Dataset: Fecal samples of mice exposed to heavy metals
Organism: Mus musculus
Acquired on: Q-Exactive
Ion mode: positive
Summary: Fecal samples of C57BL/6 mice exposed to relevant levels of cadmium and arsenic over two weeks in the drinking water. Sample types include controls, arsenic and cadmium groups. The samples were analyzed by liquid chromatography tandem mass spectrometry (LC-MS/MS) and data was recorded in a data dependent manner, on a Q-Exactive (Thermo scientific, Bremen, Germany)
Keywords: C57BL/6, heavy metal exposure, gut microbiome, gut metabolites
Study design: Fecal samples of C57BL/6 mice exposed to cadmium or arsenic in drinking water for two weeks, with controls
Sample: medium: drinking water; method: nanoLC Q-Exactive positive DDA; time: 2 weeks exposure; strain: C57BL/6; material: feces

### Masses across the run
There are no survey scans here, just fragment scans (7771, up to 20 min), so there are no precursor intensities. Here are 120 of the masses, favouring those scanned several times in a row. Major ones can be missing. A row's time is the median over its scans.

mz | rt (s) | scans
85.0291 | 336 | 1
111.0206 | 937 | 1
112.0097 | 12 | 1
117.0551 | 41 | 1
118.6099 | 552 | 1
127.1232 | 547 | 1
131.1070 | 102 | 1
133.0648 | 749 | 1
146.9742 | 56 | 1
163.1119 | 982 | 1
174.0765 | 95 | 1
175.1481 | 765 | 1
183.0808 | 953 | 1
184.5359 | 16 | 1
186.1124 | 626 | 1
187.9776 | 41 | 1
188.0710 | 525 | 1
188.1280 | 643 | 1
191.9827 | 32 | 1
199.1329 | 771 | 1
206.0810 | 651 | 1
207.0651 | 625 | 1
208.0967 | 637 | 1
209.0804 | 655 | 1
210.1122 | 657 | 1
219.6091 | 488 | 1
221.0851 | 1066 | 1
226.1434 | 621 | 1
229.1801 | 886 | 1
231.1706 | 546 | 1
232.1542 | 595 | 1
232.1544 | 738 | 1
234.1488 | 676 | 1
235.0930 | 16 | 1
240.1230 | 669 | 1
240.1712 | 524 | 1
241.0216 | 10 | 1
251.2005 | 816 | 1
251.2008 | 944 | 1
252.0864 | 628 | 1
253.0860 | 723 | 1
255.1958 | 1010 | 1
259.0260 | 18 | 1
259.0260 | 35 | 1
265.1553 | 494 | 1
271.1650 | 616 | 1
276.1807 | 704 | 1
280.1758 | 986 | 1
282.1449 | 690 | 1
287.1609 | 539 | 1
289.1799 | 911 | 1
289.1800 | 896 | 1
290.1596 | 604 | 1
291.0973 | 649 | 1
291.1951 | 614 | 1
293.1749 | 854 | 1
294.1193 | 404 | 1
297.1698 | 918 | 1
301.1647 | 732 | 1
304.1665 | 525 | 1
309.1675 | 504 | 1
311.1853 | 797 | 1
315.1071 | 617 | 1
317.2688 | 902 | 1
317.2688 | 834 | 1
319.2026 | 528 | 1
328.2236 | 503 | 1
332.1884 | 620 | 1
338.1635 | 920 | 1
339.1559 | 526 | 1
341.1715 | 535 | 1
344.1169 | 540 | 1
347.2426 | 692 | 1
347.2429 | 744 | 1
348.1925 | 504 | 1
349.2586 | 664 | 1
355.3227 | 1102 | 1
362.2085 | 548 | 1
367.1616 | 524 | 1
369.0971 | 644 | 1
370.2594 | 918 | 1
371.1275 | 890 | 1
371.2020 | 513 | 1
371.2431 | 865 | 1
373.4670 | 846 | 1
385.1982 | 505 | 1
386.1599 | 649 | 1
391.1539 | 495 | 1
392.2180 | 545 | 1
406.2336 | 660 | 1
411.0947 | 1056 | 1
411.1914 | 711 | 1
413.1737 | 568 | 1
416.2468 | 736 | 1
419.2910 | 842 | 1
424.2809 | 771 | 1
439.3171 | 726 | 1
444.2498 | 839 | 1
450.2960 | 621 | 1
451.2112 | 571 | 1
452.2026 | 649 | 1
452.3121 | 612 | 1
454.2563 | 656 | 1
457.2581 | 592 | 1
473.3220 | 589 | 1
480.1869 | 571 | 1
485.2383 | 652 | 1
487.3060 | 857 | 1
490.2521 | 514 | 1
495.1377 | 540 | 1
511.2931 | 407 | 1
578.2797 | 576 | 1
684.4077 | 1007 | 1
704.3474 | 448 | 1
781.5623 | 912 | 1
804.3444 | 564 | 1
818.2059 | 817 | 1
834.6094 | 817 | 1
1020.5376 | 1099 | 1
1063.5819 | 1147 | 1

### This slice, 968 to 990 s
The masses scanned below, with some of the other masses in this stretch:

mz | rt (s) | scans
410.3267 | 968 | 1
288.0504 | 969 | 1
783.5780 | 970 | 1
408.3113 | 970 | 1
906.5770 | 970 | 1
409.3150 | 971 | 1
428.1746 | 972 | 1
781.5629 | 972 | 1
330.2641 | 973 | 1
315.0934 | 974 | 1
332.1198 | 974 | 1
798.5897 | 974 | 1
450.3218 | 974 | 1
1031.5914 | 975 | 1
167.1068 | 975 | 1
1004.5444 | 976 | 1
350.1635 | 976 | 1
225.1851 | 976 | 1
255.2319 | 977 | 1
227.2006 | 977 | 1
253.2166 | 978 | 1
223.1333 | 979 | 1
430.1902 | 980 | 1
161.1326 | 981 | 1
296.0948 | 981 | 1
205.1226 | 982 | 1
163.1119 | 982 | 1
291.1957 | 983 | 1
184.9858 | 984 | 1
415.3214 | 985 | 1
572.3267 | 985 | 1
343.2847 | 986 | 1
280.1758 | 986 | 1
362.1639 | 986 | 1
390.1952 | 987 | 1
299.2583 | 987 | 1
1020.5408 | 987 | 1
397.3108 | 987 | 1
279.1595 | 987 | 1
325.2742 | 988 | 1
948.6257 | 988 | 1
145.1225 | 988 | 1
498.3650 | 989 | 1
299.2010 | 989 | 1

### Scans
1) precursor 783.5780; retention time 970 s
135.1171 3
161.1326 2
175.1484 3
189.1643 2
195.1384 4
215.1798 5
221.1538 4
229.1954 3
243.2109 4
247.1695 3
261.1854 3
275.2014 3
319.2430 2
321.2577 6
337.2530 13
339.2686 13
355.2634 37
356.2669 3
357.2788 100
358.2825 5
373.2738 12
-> Tentatively CC(CCC(=O)O)C1CCC2C3C(O)CC4CC(OC(=O)CCC(C)C5CCC6C7C(O)CC8CC(O)CCC8(C)C7CC(O)C56C)CCC4(C)C3CCC12C or a related isomer (C48H78O8, [M+H]+).
Structure candidates for C48H78O8 [M+H]+, most likely first:
  38% CC(CCC(=O)O)C1CCC2C3C(O)CC4CC(OC(=O)CCC(C)C5CCC6C7C(O)CC8CC(O)CCC8(C)C7CC(O)C56C)CCC4(C)C3CCC12C
  10% CC(CCC(=O)OC1CCC2(C)C(C1)CC(O)C1C2CC(O)C2(C)C(C(C)CCC(=O)O)CCC12)C1CCC2C3CCC4CC(O)CCC4(C)C3CC(O)C12C
  7% CC(CCC(=O)OC1CCC2(C)C(C1)CC(O)C1C2CC(O)C2(C)C(C(C)CCC(=O)O)CCC12)C1CCC2C3C(O)CC4CC(O)CCC4(C)C3CCC12C
  45% not listed
Peak formulas, by exact mass:
  373.2738 = C24H37O3+
  357.2788 = C24H37O2+
  355.2634 = C24H35O2+
  339.2686 = C24H35O+
  337.2530 = C24H33O+
  321.2577 = C24H33+
  221.1538 = C14H21O2+
  215.1798 = C16H23+

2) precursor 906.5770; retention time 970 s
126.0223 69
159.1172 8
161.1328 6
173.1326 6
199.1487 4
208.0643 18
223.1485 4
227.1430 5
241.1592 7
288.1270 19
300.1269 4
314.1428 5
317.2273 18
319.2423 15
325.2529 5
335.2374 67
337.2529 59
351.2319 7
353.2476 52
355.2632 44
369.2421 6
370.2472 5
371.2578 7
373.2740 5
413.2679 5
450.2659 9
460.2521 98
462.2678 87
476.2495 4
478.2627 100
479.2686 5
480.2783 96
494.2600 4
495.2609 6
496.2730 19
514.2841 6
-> Ion formula probably C50H84NO11S+.
Structure candidates for C50H83NO11S [M+H]+, most likely first:
  21% CC(CCC(=O)OC1CCC2(C)C(C1)CC(O)C1C2CC(O)C2(C)C(C(C)CCC(=O)NCCS(=O)(=O)O)CCC12)C1CCC2C3C(O)CC4CC(O)CCC4(C)C3CC(O)C12C
  9% CC(CCC(=O)NCCS(=O)(=O)OC1CCC2(C)C(C1)CC(O)C1C2CC(O)C2(C)C(C(C)CCC(=O)O)CCC12)C1CCC2C3C(O)CC4CC(O)CCC4(C)C3CC(O)C12C
  70% not listed
Peak formulas, by exact mass:
  450.2659 = C28H36NO4+
  413.2679 = C26H37O4+
  373.2740 = C24H37O3+
  371.2578 = C24H35O3+
  370.2472 = C16H36NO8+
  369.2421 = C24H33O3+
  355.2632 = C24H35O2+
  353.2476 = C24H33O2+
  351.2319 = C24H31O2+
  337.2529 = C24H33O+
  335.2374 = C24H31O+
  325.2529 = C23H33O+
  319.2423 = C24H31+
  317.2273 = C24H29+
  314.1428 = C15H24NO4S+
  300.1269 = C14H22NO4S+
  288.1270 = C13H22NO4S+
  241.1592 = C17H21O+
  227.1430 = C16H19O+
  223.1485 = C17H19+
  208.0643 = C7H14NO4S+
  199.1487 = C15H19+
  173.1326 = C13H17+
  161.1328 = C12H17+
  159.1172 = C12H15+
  126.0223 = C2H8NO3S+

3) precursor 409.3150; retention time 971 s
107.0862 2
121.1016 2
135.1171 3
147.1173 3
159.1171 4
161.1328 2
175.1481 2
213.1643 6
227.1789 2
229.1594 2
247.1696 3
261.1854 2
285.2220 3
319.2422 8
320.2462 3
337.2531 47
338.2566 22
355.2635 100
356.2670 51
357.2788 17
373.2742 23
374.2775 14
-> Tentatively 7alpha-hydroxy-3-oxo-5beta-cholan-24-oate, CC(CCC(=O)O)C1CCC2C3C(O)CC4CC(=O)CCC4(C)C3CCC12C or a related isomer (C24H38O4, [M+NH4]+). Likely class: Steroids and steroid derivatives. The selected precursor is its M+1 isotope peak.

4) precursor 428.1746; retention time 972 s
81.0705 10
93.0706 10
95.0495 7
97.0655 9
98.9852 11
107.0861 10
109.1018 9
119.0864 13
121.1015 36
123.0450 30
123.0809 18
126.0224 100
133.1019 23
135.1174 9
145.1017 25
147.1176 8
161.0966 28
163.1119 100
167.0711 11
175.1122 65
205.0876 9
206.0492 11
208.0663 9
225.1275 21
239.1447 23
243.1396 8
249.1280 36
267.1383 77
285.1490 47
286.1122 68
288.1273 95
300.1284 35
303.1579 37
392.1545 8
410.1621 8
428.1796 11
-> Ion formula probably C20H30NO7S+.
Peak formulas, by exact mass:
  428.1796 = precursor
  392.1545 = C20H26NO5S+
  300.1284 = C14H22NO4S+
  288.1273 = C13H22NO4S+
  286.1122 = C13H20NO4S+
  285.1490 = C18H21O3+
  267.1383 = C18H19O2+
  249.1280 = C18H17O+
  243.1396 = C16H19O2+
  239.1447 = C17H19O+
  225.1275 = C16H17O+
  206.0492 = C7H12NO4S+
  205.0876 = C12H13O3+
  175.1122 = C12H15O+
  167.0711 = C9H11O3+
  163.1119 = C11H15O+
  161.0966 = C11H13O+
  147.1176 = C11H15+
  145.1017 = C11H13+
  135.1174 = C10H15+
  133.1019 = C10H13+
  126.0224 = C2H8NO3S+
  123.0809 = C8H11O+
  123.0450 = C7H7O2+
  121.1015 = C9H13+
  119.0864 = C9H11+
  109.1018 = C8H13+
  107.0861 = C8H11+
  97.0655 = C6H9O+
  95.0495 = C6H7O+
  93.0706 = C7H9+
  81.0705 = C6H9+

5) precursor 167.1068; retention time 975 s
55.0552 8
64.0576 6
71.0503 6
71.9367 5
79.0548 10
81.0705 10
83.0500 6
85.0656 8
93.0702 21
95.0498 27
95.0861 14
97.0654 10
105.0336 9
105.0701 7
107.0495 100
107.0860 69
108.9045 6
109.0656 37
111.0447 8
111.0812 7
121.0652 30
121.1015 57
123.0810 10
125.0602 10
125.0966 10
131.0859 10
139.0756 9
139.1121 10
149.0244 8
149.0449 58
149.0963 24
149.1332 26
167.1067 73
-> Ion C10H15O2+, likely [M+H]+ of C10H14O2; structure open.
Structure candidates for C10H14O2 [M+H]+, most likely first:
  6% Nepetalactone, CC1=COC(=O)C2C(C)CCC12
  4% 4-(3-hydroxybutyl)phenol, CC(O)CCc1ccc(O)cc1
  4% 3a,6-dimethyl-3,4,5,7a-tetrahydro-1-benzofuran-2-one, CC1=CC2OC(=O)CC2(C)CC1
  86% not listed
Peak formulas, by exact mass:
  167.1067 = precursor
  149.0963 = C10H13O+
  139.1121 = C9H15O+
  139.0756 = C8H11O2+
  131.0859 = C10H11+
  125.0966 = C8H13O+
  125.0602 = C7H9O2+
  123.0810 = C8H11O+
  121.1015 = C9H13+
  121.0652 = C8H9O+
  111.0812 = C7H11O+
  111.0447 = C6H7O2+
  109.0656 = C7H9O+
  107.0860 = C8H11+
  107.0495 = C7H7O+
  105.0701 = C8H9+
  105.0336 = C7H5O+
  97.0654 = C6H9O+
  95.0861 = C7H11+
  95.0498 = C6H7O+
  93.0702 = C7H9+
  85.0656 = C5H9O+
  83.0500 = C5H7O+
  81.0705 = C6H9+
  79.0548 = C6H7+
  71.0503 = C4H7O+
  55.0552 = C4H7+

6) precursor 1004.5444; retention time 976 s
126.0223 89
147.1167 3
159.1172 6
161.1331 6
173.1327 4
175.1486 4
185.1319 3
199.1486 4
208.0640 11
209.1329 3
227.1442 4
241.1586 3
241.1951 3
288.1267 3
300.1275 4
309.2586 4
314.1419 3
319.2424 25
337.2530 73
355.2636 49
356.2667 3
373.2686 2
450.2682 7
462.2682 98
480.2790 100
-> Small ions: 161.1331 C12H17+, 159.1172 C12H15+.

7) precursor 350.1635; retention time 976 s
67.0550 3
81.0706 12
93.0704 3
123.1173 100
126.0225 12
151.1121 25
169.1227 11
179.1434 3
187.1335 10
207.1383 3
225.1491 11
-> Ranked ion formulas (unconfirmed): C15H28NO6S+ 0.78. Top candidate: [M+H]+ of C15H27NO6S. If C15H28NO6S+: assigned ions: 225.1491 C13H21O3+, 187.1335 C10H19O3+, 169.1227 C10H17O2+, 151.1121 C10H15O+, 126.0225 C2H8NO3S+, 123.1173 C9H15+, 81.0706 C6H9+.

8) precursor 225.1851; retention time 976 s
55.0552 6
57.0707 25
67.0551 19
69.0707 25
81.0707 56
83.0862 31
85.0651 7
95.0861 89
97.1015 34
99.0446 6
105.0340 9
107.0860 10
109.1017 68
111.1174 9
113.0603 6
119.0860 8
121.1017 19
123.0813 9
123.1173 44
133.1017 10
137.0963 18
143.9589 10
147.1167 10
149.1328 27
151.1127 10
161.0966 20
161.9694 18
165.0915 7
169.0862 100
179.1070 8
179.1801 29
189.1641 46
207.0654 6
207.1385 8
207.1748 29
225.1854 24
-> Composition C14H25O2+; not identified further.
Peak formulas, by exact mass:
  225.1854 = precursor
  207.1748 = C14H23O+
  189.1641 = C14H21+
  179.1801 = C13H23+
  151.1127 = C10H15O+
  149.1328 = C11H17+
  147.1167 = C11H15+
  137.0963 = C9H13O+
  123.1173 = C9H15+
  123.0813 = C8H11O+
  121.1017 = C9H13+
  119.0860 = C9H11+
  113.0603 = C6H9O2+
  111.1174 = C8H15+
  109.1017 = C8H13+
  107.0860 = C8H11+
  99.0446 = C5H7O2+
  97.1015 = C7H13+
  95.0861 = C7H11+
  85.0651 = C5H9O+
  83.0862 = C6H11+
  81.0707 = C6H9+
  69.0707 = C5H9+
  67.0551 = C5H7+
  57.0707 = C4H9+
  55.0552 = C4H7+

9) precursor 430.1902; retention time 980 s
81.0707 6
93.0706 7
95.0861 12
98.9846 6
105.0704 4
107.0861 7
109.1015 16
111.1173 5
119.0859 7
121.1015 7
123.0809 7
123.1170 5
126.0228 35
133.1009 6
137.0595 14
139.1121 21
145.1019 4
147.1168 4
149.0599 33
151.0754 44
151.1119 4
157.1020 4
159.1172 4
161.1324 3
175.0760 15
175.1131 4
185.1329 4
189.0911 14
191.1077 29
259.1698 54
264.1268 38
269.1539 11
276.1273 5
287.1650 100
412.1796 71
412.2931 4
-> Ion formula probably C20H32NO7S+.
Peak formulas, by exact mass:
  412.1796 = C20H30NO6S+
  287.1650 = C18H23O3+
  276.1273 = C12H22NO4S+
  269.1539 = C18H21O2+
  264.1268 = C11H22NO4S+
  259.1698 = C17H23O2+
  191.1077 = C12H15O2+
  189.0911 = C12H13O2+
  185.1329 = C14H17+
  175.0760 = C11H11O2+
  151.0754 = C9H11O2+
  149.0599 = C9H9O2+
  147.1168 = C11H15+
  139.1121 = C9H15O+
  137.0595 = C8H9O2+
  133.1009 = C10H13+
  126.0228 = C2H8NO3S+
  123.1170 = C9H15+
  123.0809 = C8H11O+
  121.1015 = C9H13+
  119.0859 = C9H11+
  111.1173 = C8H15+
  109.1015 = C8H13+
  107.0861 = C8H11+
  95.0861 = C7H11+
  93.0706 = C7H9+
  81.0707 = C6H9+

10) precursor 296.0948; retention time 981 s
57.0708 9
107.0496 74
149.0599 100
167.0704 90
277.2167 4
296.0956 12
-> Ranked ion formulas (unconfirmed): C14H18NO4S+ 0.82. Top candidate: [M+H]+ of C14H17NO4S. If C14H18NO4S+: peaks explained: 167.0704 C9H11O3+, 149.0599 C9H9O2+, 107.0496 C7H7O+, 57.0708 C4H9+.

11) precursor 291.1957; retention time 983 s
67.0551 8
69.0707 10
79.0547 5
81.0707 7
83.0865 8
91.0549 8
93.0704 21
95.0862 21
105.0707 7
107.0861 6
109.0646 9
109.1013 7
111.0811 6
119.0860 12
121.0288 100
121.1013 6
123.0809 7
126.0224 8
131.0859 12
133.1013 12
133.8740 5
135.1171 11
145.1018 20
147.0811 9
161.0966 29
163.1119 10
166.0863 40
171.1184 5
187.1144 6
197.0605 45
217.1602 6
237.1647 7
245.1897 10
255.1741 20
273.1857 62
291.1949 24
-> Ion C18H27O3+, likely [M+H]+ of C18H26O3; structure open.
Peak formulas, by exact mass:
  291.1949 = precursor
  273.1857 = C18H25O2+
  255.1741 = C18H23O+
  245.1897 = C17H25O+
  237.1647 = C18H21+
  217.1602 = C15H21O+
  171.1184 = C13H15+
  163.1119 = C11H15O+
  161.0966 = C11H13O+
  147.0811 = C10H11O+
  145.1018 = C11H13+
  135.1171 = C10H15+
  133.1013 = C10H13+
  131.0859 = C10H11+
  123.0809 = C8H11O+
  121.1013 = C9H13+
  121.0288 = C7H5O2+
  119.0860 = C9H11+
  111.0811 = C7H11O+
  109.1013 = C8H13+
  109.0646 = C7H9O+
  107.0861 = C8H11+
  105.0707 = C8H9+
  95.0862 = C7H11+
  93.0704 = C7H9+
  91.0549 = C7H7+
  83.0865 = C6H11+
  81.0707 = C6H9+
  79.0547 = C6H7+
  69.0707 = C5H9+
  67.0551 = C5H7+

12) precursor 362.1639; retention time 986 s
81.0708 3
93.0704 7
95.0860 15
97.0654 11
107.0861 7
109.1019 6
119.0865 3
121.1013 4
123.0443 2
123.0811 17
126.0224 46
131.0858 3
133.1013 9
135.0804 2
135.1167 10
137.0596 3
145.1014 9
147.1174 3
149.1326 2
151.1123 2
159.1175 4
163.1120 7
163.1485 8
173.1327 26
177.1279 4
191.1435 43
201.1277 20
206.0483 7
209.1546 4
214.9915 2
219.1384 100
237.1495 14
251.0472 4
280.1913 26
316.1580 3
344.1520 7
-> Ion C16H28NO6S+, likely [M+H]+ of C16H27NO6S; structure open.
Peak formulas, by exact mass:
  344.1520 = C16H26NO5S+
  280.1913 = C16H26NO3+
  237.1495 = C14H21O3+
  219.1384 = C14H19O2+
  206.0483 = C7H12NO4S+
  201.1277 = C14H17O+
  191.1435 = C13H19O+
  173.1327 = C13H17+
  163.1485 = C12H19+
  163.1120 = C11H15O+
  145.1014 = C11H13+
  135.1167 = C10H15+
  133.1013 = C10H13+
  126.0224 = C2H8NO3S+
  123.0811 = C8H11O+
  109.1019 = C8H13+
  107.0861 = C8H11+
  97.0654 = C6H9O+
  95.0860 = C7H11+
  93.0704 = C7H9+

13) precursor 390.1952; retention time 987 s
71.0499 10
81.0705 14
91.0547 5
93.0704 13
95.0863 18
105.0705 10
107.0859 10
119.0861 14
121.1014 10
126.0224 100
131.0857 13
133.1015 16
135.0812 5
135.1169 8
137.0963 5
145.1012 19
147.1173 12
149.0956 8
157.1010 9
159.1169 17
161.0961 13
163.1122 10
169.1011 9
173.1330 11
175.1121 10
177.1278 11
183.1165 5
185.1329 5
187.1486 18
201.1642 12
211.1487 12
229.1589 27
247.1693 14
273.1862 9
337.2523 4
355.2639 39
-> Ion formula probably C18H32NO6S+.
Peak formulas, by exact mass:
  247.1693 = C16H23O2+
  229.1589 = C16H21O+
  211.1487 = C16H19+
  201.1642 = C15H21+
  187.1486 = C14H19+
  185.1329 = C14H17+
  183.1165 = C14H15+
  177.1278 = C12H17O+
  175.1121 = C12H15O+
  173.1330 = C13H17+
  169.1011 = C13H13+
  163.1122 = C11H15O+
  161.0961 = C11H13O+
  159.1169 = C12H15+
  157.1010 = C12H13+
  147.1173 = C11H15+
  145.1012 = C11H13+
  137.0963 = C9H13O+
  135.1169 = C10H15+
  135.0812 = C9H11O+
  133.1015 = C10H13+
  131.0857 = C10H11+
  126.0224 = C2H8NO3S+
  121.1014 = C9H13+
  119.0861 = C9H11+
  107.0859 = C8H11+
  105.0705 = C8H9+
  95.0863 = C7H11+
  93.0704 = C7H9+
  91.0547 = C7H7+
  81.0705 = C6H9+
  71.0499 = C4H7O+

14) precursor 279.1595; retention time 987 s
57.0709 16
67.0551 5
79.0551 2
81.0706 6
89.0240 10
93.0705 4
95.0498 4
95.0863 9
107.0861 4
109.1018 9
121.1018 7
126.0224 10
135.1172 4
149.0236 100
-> Ion C16H23O4+, likely [M+H]+ of C16H22O4; structure open. Likely class: Benzene and substituted derivatives.
Structure candidates for C16H22O4 [M+H]+, most likely first:
  27% Dibutyl phthalate, CCCCOC(=O)c1ccccc1C(=O)OCCCC
  7% Diisobutyl phthalate, CC(C)COC(=O)c1ccccc1C(=O)OCC(C)C
  3% Octyl hydrogen phthalate, CCCCCCCCOC(=O)c1ccccc1C(=O)O
  63% not listed
Peak formulas, by exact mass:
  149.0236 = C8H5O3+
  135.1172 = C10H15+
  121.1018 = C9H13+
  109.1018 = C8H13+
  107.0861 = C8H11+
  95.0863 = C7H11+
  95.0498 = C6H7O+
  93.0705 = C7H9+
  89.0240 = C3H5O3+
  81.0706 = C6H9+
  67.0551 = C5H7+
  57.0709 = C4H9+

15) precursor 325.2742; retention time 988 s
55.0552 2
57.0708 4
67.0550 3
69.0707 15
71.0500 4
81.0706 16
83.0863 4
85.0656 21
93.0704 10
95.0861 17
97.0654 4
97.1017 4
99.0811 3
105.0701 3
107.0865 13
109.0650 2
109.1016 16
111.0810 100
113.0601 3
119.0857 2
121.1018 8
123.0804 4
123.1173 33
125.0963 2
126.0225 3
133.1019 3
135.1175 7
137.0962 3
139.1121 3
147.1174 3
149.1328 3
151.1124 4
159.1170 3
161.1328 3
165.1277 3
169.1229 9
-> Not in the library, but it fragments like FA 20:2 offset by +15.9949 = +O. 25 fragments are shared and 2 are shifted. That gives C20H36O3 ([M+H]+). The formula is firmer than the structure.
Peak formulas, by exact mass:
  165.1277 = C11H17O+
  161.1328 = C12H17+
  151.1124 = C10H15O+
  149.1328 = C11H17+
  147.1174 = C11H15+
  139.1121 = C9H15O+
  137.0962 = C9H13O+
  135.1175 = C10H15+
  133.1019 = C10H13+
  125.0963 = C8H13O+
  123.1173 = C9H15+
  123.0804 = C8H11O+
  121.1018 = C9H13+
  119.0857 = C9H11+
  113.0601 = C6H9O2+
  111.0810 = C7H11O+
  109.1016 = C8H13+
  109.0650 = C7H9O+
  107.0865 = C8H11+
  105.0701 = C8H9+
  99.0811 = C6H11O+
  97.1017 = C7H13+
  97.0654 = C6H9O+
  95.0861 = C7H11+
  93.0704 = C7H9+
  85.0656 = C5H9O+
  83.0863 = C6H11+
  81.0706 = C6H9+
  67.0550 = C5H7+

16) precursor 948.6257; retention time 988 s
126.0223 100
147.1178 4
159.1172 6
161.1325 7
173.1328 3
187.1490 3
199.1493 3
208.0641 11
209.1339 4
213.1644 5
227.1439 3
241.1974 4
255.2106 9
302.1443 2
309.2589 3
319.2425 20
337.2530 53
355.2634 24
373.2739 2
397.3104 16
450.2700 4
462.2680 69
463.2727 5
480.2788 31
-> Small ions: 161.1325 C12H17+, 159.1172 C12H15+.

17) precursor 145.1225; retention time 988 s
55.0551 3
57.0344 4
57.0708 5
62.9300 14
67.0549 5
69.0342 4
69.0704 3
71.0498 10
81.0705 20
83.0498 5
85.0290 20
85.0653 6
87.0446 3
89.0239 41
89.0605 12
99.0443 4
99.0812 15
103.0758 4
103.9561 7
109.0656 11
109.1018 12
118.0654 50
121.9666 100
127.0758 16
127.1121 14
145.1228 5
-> Ion C8H17O2+, likely [M+H]+ of C8H16O2; structure open. Some main peaks are unassigned, so the spectrum may be mixed.

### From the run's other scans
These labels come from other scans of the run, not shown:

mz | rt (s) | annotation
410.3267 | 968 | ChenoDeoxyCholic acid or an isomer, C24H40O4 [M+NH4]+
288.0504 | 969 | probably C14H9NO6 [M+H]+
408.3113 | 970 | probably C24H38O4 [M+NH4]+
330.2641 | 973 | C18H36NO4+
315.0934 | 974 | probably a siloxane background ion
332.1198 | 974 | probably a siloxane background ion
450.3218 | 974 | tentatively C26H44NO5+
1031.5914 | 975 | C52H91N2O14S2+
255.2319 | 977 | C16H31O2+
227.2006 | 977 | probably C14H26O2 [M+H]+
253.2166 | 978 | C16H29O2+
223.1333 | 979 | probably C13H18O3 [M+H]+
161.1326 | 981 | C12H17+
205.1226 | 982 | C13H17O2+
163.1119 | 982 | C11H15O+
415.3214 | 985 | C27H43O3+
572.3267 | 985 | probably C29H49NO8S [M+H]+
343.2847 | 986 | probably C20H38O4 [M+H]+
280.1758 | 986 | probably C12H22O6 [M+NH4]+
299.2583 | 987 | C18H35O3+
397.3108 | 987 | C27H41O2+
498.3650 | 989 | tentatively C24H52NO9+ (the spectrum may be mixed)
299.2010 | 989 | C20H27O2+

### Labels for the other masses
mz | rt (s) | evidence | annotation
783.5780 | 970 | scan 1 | tentatively CC(CCC(=O)O)C1CCC2C3C(O)CC4CC(OC(=O)CCC(C)C5CCC6C7C(O)CC8CC(O)CCC8(C)C7CC(O)C56C)CCC4(C)C3CCC12C or an isomer, C48H78O8 [M+H]+
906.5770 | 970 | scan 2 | tentatively C50H84NO11S+
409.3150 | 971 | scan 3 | perhaps an isotope peak of C24H42NO4+
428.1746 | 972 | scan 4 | tentatively C20H30NO7S+
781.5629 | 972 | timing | probably [2M+H]+ of the molecule that gives 408.3113 (C24H38O4)
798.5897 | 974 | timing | probably [2M+NH4]+ of the molecule that gives 408.3113 (C24H38O4)
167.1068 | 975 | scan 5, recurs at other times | probably C10H14O2 [M+H]+ (perhaps background, or a peak's tail)
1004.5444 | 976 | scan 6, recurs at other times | no label (perhaps background, or a peak's tail)
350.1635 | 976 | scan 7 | no label
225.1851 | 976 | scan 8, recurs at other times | C14H25O2+ (perhaps background, or a peak's tail)
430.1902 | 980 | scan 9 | tentatively C20H32NO7S+
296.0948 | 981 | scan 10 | no label
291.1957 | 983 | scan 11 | probably C18H26O3 [M+H]+
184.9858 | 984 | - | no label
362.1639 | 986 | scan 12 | probably C16H27NO6S [M+H]+
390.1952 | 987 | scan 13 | tentatively C18H32NO6S+
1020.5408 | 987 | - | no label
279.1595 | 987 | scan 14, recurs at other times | probably C16H22O4 [M+H]+ (perhaps background, or a peak's tail)
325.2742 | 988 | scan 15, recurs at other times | probably C20H36O3 [M+H]+ (perhaps background, or a peak's tail)
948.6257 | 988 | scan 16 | no label
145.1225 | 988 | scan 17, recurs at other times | probably C8H16O2 [M+H]+ (the spectrum may be mixed) (perhaps background, or a peak's tail)

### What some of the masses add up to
- At 970 s, 3 masses probably come from one molecule, C24H38O4: 408.3113 [M+NH4]+, 781.5629 [2M+H]+ and 798.5897 [2M+NH4]+.